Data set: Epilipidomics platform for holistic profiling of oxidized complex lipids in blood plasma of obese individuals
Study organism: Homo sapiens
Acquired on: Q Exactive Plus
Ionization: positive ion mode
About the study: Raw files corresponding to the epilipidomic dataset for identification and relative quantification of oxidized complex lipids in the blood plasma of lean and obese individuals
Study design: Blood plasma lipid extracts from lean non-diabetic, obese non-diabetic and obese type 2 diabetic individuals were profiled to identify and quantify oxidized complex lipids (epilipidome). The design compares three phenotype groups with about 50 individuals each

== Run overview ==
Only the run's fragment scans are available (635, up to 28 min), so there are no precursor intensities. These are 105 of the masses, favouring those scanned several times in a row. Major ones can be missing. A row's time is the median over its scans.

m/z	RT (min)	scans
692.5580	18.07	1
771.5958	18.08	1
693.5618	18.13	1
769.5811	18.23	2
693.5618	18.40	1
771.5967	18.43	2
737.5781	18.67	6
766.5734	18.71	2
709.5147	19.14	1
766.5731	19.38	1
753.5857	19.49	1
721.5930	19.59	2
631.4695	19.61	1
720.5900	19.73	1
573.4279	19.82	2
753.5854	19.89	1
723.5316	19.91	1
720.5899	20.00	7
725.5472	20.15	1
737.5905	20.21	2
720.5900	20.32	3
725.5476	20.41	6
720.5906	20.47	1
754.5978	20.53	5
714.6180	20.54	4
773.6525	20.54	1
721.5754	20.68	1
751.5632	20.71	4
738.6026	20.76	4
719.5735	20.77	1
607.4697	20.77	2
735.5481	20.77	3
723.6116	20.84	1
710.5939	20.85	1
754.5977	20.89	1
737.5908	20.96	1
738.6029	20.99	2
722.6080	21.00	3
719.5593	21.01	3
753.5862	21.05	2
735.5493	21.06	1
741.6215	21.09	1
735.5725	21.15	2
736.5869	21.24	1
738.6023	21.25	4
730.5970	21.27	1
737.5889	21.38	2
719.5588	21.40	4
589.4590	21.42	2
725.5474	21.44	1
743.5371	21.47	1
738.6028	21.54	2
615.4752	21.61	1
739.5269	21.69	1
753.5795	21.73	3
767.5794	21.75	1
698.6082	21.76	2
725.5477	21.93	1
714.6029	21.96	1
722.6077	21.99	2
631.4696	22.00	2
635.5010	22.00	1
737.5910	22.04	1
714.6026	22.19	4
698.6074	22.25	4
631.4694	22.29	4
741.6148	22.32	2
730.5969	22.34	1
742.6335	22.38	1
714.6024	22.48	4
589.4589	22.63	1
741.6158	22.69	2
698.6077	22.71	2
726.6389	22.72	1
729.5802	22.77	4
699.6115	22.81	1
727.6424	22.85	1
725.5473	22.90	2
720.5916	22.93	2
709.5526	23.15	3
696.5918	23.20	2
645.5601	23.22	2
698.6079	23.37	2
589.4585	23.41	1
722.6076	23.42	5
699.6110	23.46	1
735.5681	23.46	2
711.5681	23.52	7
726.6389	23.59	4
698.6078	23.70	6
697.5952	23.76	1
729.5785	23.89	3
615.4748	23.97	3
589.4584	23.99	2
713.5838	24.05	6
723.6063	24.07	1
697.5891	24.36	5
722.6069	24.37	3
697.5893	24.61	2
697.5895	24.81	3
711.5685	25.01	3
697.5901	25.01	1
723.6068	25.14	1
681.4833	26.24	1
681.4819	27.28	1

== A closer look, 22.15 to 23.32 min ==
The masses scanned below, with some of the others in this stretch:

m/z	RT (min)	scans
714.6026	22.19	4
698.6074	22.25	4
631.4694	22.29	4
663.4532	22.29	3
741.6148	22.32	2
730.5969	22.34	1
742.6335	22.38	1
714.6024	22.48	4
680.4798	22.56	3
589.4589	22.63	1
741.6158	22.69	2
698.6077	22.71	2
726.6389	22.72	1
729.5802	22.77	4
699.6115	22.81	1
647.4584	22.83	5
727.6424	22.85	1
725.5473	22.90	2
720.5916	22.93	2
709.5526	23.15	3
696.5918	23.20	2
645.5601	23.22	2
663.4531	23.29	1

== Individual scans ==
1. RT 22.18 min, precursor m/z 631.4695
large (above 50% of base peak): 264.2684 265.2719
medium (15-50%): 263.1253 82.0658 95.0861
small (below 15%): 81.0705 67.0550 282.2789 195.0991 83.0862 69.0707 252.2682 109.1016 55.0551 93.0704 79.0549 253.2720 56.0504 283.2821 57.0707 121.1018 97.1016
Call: Small ions: 109.1016 C8H13+, 97.1016 C7H13+, 95.0861 C7H11+, 93.0704 C7H9+, 83.0862 C6H11+, 82.0658 C5H8N+, 81.0705 C6H9+, 79.0549 C6H7+.

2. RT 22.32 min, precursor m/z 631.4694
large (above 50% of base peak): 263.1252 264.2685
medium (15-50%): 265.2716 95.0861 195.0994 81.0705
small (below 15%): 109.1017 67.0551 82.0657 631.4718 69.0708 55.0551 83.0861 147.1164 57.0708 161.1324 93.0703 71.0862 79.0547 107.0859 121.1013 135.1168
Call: Small ions: 109.1017 C8H13+, 107.0859 C8H11+, 95.0861 C7H11+, 93.0703 C7H9+, 83.0861 C6H11+, 82.0657 C5H8N+, 81.0705 C6H9+, 79.0547 C6H7+, 71.0862 C5H11+.

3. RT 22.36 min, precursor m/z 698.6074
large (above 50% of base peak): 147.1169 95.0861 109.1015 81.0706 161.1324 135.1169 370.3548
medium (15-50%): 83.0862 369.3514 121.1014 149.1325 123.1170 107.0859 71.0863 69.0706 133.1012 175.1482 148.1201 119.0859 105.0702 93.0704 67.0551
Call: Ion C45H80NO4+, likely [M+NH4]+ of C45H76O4; structure open.
Peak formulas, by exact mass: 67.0551 = C5H7+ | 69.0706 = C5H9+ | 71.0863 = C5H11+ | 81.0706 = C6H9+ | 83.0862 = C6H11+ | 93.0704 = C7H9+ | 95.0861 = C7H11+ | 105.0702 = C8H9+ | 107.0859 = C8H11+ | 109.1015 = C8H13+ | 119.0859 = C9H11+ | 123.1170 = C9H15+ | 149.1325 = C11H17+ | 175.1482 = C13H19+

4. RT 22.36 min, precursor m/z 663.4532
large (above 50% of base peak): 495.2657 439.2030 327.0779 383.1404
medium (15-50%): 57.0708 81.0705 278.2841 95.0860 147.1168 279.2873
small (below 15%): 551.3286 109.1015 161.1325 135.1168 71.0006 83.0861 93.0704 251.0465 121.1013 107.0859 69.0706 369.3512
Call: Ion C42H64O4P+, likely [M+H]+ of C42H63O4P; structure open.

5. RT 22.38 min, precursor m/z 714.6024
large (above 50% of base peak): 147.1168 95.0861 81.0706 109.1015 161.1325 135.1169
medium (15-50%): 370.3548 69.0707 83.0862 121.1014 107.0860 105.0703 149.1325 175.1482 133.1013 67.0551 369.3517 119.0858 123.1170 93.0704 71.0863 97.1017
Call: Small ions: 123.1170 C9H15+, 119.0858 C9H11+, 109.1015 C8H13+, 107.0860 C8H11+, 105.0703 C8H9+, 97.1017 C7H13+, 95.0861 C7H11+, 93.0704 C7H9+, 83.0862 C6H11+, 81.0706 C6H9+, 71.0863 C5H11+.

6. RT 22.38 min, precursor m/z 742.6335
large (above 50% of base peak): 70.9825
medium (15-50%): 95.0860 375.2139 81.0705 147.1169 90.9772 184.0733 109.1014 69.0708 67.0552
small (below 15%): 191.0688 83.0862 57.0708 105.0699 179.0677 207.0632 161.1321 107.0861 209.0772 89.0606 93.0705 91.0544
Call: Small ions: 109.1014 C8H13+, 107.0861 C8H11+, 105.0699 C8H9+, 95.0860 C7H11+, 93.0705 C7H9+, 91.0544 C7H7+, 83.0862 C6H11+, 81.0705 C6H9+.

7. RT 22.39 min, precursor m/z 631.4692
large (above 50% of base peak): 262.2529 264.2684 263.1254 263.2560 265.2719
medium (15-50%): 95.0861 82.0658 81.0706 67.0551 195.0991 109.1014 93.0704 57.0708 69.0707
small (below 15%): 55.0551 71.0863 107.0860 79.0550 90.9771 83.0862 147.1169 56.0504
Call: Small ions: 109.1014 C8H13+, 107.0860 C8H11+, 95.0861 C7H11+, 93.0704 C7H9+, 83.0862 C6H11+, 82.0658 C5H8N+, 81.0706 C6H9+, 79.0550 C6H7+.

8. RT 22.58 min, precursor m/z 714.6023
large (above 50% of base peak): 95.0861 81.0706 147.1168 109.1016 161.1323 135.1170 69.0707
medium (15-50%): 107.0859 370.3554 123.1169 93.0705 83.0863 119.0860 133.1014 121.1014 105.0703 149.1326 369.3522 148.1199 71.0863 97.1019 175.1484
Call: Small ions: 123.1169 C9H15+, 119.0860 C9H11+, 109.1016 C8H13+, 107.0859 C8H11+, 105.0703 C8H9+, 97.1019 C7H13+, 95.0861 C7H11+, 93.0705 C7H9+, 83.0863 C6H11+, 81.0706 C6H9+, 71.0863 C5H11+.

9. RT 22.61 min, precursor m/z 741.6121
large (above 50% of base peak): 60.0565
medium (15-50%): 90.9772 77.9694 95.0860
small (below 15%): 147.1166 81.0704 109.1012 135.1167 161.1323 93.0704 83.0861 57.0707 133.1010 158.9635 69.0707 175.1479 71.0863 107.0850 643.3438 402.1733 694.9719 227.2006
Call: Small ions: 109.1012 C8H13+, 95.0860 C7H11+, 93.0704 C7H9+, 83.0861 C6H11+, 81.0704 C6H9+.

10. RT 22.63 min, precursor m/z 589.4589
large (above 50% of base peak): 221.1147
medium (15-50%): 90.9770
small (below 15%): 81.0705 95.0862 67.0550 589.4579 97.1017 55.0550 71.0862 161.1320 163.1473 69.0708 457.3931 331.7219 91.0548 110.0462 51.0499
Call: Small ions: 97.1017 C7H13+, 95.0862 C7H11+, 91.0548 C7H7+, 81.0705 C6H9+, 71.0862 C5H11+, 67.0550 C5H7+.

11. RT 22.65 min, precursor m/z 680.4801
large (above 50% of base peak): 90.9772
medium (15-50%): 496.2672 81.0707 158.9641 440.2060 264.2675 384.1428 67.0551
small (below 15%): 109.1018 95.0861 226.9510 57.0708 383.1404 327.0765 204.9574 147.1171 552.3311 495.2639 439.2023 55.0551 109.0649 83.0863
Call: Composition C42H67NO4P+; not identified further. This ion alone may not settle the call. Much of the strong signal is not assigned to this ion.

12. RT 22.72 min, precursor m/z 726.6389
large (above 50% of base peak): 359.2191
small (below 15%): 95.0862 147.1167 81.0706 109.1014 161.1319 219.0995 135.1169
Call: Small ions: 109.1014 C8H13+, 95.0862 C7H11+, 81.0706 C6H9+.

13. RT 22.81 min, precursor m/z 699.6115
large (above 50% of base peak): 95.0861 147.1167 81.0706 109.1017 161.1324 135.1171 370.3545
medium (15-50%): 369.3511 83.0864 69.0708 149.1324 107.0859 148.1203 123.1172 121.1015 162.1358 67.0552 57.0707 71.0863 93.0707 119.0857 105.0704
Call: Tentatively the lipid CE 18:2;O2 (C45H76O4, [M+NH4]+). What was isolated is the M+1 isotope of that ion.

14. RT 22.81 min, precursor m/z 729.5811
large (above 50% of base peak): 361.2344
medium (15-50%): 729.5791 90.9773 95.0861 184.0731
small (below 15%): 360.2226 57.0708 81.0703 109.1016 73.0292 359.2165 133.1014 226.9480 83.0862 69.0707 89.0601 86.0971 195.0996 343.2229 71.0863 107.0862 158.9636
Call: Small ions: 109.1016 C8H13+, 107.0862 C8H11+, 95.0861 C7H11+, 89.0601 C4H9O2+, 86.0971 C5H12N+, 83.0862 C6H11+, 81.0703 C6H9+, 73.0292 C3H5O2+.

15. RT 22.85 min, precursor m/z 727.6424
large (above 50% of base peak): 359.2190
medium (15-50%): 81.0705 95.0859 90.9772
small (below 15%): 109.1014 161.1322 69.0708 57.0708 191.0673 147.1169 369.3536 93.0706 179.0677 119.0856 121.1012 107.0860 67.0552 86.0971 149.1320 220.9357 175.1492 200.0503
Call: Small ions: 119.0856 C9H11+, 109.1014 C8H13+, 107.0860 C8H11+, 95.0859 C7H11+, 93.0706 C7H9+, 86.0971 C5H12N+, 81.0705 C6H9+.

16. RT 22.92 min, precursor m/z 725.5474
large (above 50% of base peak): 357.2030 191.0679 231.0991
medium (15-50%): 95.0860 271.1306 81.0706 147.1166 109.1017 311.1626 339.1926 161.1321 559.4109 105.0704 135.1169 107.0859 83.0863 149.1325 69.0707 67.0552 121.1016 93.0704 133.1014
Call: Small ions: 109.1017 C8H13+, 107.0859 C8H11+, 105.0704 C8H9+, 95.0860 C7H11+, 93.0704 C7H9+, 83.0863 C6H11+, 81.0706 C6H9+.

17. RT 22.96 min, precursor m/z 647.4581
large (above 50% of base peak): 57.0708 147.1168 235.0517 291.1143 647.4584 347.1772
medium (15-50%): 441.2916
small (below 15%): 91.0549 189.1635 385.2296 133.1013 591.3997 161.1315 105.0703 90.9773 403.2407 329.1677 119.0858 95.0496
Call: Ion C42H64O3P+, likely [M+H]+ of C42H63O3P; structure open.

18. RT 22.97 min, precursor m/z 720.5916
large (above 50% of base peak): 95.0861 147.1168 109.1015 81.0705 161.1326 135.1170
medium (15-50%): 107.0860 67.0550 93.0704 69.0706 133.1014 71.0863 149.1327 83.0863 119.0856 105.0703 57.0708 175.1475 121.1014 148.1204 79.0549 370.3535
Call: Ion formula probably C47H78NO4+. This spectrum alone may not be enough to confirm it.
Peak formulas, by exact mass: 57.0708 = C4H9+ | 67.0550 = C5H7+ | 69.0706 = C5H9+ | 71.0863 = C5H11+ | 79.0549 = C6H7+ | 81.0705 = C6H9+ | 83.0863 = C6H11+ | 93.0704 = C7H9+ | 95.0861 = C7H11+ | 105.0703 = C8H9+ | 107.0860 = C8H11+ | 109.1015 = C8H13+ | 119.0856 = C9H11+ | 149.1327 = C11H17+
Possible structures for C47H74O4 [M+NH4]+ (probability): 0.34 CCCCCC(O)C=CC1C(=O)C=CC1CC=CCCCC(=O)OC1CCC2(C)C(=CCC3C2CCC2(C)C(C(C)CCCC(C)C)CCC32)C1 | 0.66 not listed

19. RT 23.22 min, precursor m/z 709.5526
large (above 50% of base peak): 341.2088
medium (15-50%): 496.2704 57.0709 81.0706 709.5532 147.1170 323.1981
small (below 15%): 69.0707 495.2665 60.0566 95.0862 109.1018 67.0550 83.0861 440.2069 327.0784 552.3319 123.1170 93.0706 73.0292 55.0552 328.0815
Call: Small ions: 123.1170 C9H15+, 109.1018 C8H13+, 95.0862 C7H11+, 93.0706 C7H9+, 83.0861 C6H11+, 81.0706 C6H9+, 73.0292 C3H5O2+.

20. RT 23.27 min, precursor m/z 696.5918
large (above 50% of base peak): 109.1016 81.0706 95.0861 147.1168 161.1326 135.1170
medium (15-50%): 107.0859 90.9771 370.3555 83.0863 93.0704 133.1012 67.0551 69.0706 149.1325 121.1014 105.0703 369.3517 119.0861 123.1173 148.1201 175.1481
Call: Ion C45H78NO4+, likely [M+NH4]+ of C45H74O4; structure open. Likely class: Steroids and steroid derivatives.
Peak formulas, by exact mass: 67.0551 = C5H7+ | 69.0706 = C5H9+ | 81.0706 = C6H9+ | 83.0863 = C6H11+ | 93.0704 = C7H9+ | 95.0861 = C7H11+ | 105.0703 = C8H9+ | 107.0859 = C8H11+ | 109.1016 = C8H13+ | 119.0861 = C9H11+ | 123.1173 = C9H15+ | 149.1325 = C11H17+ | 175.1481 = C13H19+

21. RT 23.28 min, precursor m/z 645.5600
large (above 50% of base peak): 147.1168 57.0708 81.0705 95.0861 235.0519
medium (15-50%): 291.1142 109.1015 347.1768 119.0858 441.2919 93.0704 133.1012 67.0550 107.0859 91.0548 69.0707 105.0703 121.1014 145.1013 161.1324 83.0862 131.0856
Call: Small ions: 131.0856 C10H11+, 119.0858 C9H11+, 109.1015 C8H13+, 107.0859 C8H11+, 105.0703 C8H9+, 95.0861 C7H11+, 93.0704 C7H9+, 91.0548 C7H7+, 83.0862 C6H11+, 81.0705 C6H9+. Possible markers: 91.0548 (benzyl or tropylium).

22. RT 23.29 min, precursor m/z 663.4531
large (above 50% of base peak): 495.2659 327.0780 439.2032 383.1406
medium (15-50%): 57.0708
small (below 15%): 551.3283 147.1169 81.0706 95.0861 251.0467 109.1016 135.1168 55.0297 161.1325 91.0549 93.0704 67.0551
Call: Composition C42H64O4P+; not identified further.

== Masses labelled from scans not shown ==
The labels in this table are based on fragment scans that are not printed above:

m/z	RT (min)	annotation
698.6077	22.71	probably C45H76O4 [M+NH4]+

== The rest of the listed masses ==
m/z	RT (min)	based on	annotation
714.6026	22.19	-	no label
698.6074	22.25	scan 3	probably C45H76O4 [M+NH4]+
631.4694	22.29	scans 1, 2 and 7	no label
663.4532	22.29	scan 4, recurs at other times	probably C42H63O4P [M+H]+ (perhaps background, or a peak's tail)
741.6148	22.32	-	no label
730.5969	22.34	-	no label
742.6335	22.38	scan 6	no label
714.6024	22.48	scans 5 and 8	no label
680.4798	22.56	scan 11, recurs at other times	probably C42H67NO4P+ (the spectrum may be mixed) (perhaps background, or a peak's tail)
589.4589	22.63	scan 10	no label
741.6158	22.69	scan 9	no label
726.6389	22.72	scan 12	no label
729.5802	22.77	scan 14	no label
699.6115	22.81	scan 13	perhaps an isotope peak of C45H80NO4+
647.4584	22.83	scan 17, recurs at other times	probably C42H63O3P [M+H]+ (perhaps background, or a peak's tail)
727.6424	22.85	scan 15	no label
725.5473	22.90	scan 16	no label
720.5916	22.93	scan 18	tentatively C47H78NO4+
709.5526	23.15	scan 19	no label
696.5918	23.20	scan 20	probably C45H74O4 [M+NH4]+
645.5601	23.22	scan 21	no label
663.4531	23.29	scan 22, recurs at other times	probably C42H64O4P+ (perhaps background, or a peak's tail)